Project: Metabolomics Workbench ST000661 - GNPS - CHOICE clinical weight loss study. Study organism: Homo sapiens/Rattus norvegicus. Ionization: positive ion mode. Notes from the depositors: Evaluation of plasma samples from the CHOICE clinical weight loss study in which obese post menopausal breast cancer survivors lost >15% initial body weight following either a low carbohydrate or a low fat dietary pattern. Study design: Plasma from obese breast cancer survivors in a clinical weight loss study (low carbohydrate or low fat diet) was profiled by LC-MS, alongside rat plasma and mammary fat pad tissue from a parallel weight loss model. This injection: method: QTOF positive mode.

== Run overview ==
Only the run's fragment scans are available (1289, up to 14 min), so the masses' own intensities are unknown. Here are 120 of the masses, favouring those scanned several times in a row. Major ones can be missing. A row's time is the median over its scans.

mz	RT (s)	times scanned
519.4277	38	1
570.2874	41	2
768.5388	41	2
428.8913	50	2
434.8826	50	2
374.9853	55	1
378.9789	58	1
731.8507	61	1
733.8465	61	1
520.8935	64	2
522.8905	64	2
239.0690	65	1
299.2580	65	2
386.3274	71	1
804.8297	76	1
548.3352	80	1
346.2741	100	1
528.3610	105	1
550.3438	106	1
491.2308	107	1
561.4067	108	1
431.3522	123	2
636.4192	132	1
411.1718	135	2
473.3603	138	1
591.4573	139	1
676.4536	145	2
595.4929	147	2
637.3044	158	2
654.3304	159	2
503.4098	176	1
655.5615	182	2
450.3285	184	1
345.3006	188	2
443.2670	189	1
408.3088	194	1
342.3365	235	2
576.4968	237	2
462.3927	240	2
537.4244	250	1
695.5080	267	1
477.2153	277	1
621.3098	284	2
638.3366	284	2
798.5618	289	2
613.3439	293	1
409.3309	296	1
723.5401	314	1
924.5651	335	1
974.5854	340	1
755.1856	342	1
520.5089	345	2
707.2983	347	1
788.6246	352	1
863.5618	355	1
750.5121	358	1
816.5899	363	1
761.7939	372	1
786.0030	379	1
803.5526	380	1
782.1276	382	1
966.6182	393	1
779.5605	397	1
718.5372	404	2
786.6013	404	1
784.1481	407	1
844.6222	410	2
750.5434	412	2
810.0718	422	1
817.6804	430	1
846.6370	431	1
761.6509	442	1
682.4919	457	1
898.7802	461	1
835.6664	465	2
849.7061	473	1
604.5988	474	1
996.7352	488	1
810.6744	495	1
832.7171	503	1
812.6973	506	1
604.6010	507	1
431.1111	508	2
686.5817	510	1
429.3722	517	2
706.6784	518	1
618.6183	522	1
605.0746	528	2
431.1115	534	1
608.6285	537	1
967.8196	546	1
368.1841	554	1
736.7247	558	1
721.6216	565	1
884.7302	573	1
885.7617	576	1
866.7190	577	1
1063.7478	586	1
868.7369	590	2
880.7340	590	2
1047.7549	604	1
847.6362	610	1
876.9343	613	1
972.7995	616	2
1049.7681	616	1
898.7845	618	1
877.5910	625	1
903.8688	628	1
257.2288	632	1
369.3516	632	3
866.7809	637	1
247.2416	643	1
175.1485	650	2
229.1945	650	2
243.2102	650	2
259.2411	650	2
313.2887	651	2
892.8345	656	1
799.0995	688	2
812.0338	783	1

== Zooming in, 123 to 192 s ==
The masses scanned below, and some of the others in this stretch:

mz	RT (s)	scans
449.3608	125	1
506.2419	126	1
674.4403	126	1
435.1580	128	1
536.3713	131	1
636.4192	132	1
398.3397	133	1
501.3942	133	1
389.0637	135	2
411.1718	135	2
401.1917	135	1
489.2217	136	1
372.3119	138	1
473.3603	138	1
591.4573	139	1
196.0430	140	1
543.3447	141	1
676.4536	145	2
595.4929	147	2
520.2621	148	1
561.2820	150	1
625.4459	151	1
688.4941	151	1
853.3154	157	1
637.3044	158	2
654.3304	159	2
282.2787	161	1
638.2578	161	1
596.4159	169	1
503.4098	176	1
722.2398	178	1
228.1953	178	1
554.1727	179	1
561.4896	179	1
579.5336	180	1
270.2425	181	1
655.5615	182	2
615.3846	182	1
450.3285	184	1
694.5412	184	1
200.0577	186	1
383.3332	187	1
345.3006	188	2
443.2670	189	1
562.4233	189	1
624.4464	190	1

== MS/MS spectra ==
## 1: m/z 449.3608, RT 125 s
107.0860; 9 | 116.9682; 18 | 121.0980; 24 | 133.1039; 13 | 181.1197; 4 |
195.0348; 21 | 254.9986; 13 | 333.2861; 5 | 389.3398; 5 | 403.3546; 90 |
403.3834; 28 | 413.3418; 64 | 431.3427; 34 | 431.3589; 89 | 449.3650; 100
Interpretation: Ion formula probably C28H49O4+. A better scan would help confirm this.

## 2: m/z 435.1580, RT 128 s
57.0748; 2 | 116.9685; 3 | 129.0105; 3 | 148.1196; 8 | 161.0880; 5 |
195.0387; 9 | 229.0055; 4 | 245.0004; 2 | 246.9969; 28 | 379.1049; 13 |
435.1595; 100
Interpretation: Ion formula probably C22H28O7P+. Possibly formed in the source.

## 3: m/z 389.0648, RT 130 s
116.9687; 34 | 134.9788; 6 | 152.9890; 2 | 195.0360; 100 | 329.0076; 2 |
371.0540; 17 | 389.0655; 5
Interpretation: The ion at 195.0360 would be the monomer if this is a proton-bound dimer. No formula scored well. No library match.

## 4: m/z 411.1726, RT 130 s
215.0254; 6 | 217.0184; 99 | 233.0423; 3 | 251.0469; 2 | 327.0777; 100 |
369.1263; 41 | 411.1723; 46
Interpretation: C24H28O4P+; most likely C24H27O4P as [M+H]+. No structure assigned. (p = 0.70).
Structure candidates for C24H27O4P [M+H]+, most likely first:
- Bis(2-isopropylphenyl) phenyl phosphate, CC(C)c1ccccc1OP(=O)(Oc1ccccc1)Oc1ccccc1C(C)C 18%
- phenyl bis(4-propan-2-ylphenyl) phosphate, CC(C)c1ccc(OP(=O)(Oc2ccccc2)Oc2ccc(C(C)C)cc2)cc1 4%
- [3,4-di(propan-2-yl)phenyl] diphenyl phosphate, CC(C)c1ccc(OP(=O)(Oc2ccccc2)Oc2ccccc2)cc1C(C)C 3%
- other 75%
Peak assignments:
- 327.0777 = C18H16O4P+
- 369.1263 = C21H22O4P+
- 411.1723 = C24H28O4P+ precursor

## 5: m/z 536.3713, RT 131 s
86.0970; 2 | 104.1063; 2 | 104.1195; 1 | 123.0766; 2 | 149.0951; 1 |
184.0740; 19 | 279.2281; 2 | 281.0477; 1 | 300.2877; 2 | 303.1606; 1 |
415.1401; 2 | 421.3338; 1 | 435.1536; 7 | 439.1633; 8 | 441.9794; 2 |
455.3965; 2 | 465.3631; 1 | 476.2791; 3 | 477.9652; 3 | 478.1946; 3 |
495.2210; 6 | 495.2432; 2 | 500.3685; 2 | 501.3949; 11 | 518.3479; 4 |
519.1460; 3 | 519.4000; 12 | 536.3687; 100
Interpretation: Lipid: LPC 19:1 (C27H54NO7P, [M+H]+).
Peak assignments:
- 86.0970 = C5H12N+
- 104.1063 = C5H14NO+
- 184.0740 = C5H15NO4P+
- 536.3687 = C27H55NO7P+ precursor

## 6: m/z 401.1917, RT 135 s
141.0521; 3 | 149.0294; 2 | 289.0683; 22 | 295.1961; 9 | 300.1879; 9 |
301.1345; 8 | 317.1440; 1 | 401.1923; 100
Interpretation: Ion formula C21H30NaO6+; adduct and structure open. A better scan would help confirm this.

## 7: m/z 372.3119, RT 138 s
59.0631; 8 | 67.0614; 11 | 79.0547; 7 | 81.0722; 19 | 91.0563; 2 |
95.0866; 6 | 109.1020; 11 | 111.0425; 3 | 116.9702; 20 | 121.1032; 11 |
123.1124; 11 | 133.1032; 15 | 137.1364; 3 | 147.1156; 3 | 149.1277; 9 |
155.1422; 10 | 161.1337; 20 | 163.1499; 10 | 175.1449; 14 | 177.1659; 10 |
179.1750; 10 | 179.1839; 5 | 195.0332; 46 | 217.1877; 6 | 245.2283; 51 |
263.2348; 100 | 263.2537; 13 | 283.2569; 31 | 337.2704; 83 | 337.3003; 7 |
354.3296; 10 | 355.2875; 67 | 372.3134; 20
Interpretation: Ion formula probably C21H42NO4+. A better scan would help confirm this.

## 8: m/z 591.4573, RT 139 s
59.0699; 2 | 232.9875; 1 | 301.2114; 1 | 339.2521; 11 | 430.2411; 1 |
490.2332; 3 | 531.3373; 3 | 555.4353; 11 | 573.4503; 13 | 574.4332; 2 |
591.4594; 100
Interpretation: Losses from the precursor: NH3 to 574.4332, H2O to 573.4503. No formula scored well. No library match.

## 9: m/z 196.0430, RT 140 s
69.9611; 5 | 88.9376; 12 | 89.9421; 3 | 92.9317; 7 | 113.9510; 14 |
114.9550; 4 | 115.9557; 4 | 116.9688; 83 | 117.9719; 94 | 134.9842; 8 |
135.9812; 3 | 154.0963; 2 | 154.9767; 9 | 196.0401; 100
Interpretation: Likely inorganic or metal-containing ion. (p = 0.80)

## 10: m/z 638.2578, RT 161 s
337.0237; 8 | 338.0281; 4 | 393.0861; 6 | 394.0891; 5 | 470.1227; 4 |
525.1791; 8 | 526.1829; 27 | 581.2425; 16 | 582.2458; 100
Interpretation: Tentative formulas, best first: C34H40NO11+ 0.21. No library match.

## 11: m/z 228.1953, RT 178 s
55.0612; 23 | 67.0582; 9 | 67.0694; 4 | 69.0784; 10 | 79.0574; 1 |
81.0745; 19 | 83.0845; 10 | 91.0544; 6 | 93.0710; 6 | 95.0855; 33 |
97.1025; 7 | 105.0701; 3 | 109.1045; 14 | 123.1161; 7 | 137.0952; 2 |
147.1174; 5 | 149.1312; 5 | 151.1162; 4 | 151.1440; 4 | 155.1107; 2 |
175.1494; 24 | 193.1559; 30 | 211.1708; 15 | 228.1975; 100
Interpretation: Ion formula C13H26NO2+; adduct and structure open. A better scan would help confirm this.

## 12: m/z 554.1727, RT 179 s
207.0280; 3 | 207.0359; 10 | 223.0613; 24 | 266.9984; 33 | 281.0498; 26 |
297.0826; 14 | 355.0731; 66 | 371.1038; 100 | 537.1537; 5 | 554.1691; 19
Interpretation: No formula scored well. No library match.

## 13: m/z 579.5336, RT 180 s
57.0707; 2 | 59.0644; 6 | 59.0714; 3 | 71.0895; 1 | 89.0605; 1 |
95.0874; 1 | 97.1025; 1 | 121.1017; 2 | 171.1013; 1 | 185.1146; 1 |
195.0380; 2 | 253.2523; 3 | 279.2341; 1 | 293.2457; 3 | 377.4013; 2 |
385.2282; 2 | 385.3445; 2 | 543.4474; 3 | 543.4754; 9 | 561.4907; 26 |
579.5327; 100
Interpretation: By mass alone: 121.1017 C9H13+, 57.0707 C4H9+. No formula scored well. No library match.

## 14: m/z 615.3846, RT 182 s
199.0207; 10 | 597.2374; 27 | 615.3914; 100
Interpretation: Ion formula C34H56NaO8+; adduct and structure open. This ion alone may not settle the call.

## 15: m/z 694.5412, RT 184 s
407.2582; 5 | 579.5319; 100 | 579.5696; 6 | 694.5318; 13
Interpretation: Likely inorganic or metal-containing ion. (p = 0.65)

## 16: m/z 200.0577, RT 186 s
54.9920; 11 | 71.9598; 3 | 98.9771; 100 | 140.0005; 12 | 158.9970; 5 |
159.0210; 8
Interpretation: Likely calcium adduct ion: CaC7H14NO3+. (p = 0.58)

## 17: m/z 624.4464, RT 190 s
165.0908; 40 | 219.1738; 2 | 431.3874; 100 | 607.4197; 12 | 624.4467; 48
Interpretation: C35H62NO8+; most likely C35H58O8 as [M+NH4]+. No structure assigned.

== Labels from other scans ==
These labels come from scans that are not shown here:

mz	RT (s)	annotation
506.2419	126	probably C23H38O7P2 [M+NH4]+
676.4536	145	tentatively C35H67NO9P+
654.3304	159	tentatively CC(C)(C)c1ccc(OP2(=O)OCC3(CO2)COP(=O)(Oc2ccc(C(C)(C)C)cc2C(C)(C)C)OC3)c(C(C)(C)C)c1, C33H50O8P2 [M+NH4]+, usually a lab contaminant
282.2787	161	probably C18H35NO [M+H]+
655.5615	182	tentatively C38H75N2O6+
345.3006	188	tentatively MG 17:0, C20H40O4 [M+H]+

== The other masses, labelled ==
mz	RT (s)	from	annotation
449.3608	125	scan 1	tentatively C28H49O4+
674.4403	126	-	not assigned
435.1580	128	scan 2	tentatively C22H28O7P+
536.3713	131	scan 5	LPC 19:1, C27H54NO7P [M+H]+
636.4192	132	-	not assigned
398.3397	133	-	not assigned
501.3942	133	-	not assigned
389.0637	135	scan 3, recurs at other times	not assigned (perhaps background, or a peak's tail)
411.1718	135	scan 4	probably C24H27O4P [M+H]+
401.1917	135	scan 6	probably C21H30NaO6+
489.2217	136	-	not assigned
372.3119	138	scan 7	tentatively C21H42NO4+
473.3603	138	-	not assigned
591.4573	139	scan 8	not assigned
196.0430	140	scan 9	probably an inorganic or metal-containing ion
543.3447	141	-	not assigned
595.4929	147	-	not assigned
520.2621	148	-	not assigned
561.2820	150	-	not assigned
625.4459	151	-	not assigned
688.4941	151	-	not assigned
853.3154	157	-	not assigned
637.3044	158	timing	probably [M+H]+ of the molecule that gives 654.3304 (C33H50O8P2), usually a lab contaminant
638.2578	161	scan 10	not assigned
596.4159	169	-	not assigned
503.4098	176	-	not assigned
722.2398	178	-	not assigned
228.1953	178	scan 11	probably C13H26NO2+
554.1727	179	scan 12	not assigned
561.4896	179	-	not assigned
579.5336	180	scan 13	not assigned
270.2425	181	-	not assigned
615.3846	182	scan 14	probably C34H56NaO8+
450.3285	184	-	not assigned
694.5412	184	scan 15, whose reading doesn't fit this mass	not assigned
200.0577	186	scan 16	probably a calcium adduct ion
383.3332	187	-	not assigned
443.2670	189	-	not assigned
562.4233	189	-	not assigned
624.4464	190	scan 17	probably C35H58O8 [M+NH4]+

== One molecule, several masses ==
- At 159 s, 2 masses probably come from one molecule, tentatively CC(C)(C)c1ccc(OP2(=O)OCC3(CO2)COP(=O)(Oc2ccc(C(C)(C)C)cc2C(C)(C)C)OC3)c(C(C)(C)C)c1 (C33H50O8P2), usually a lab contaminant: 654.3304 [M+NH4]+ and 637.3044 [M+H]+.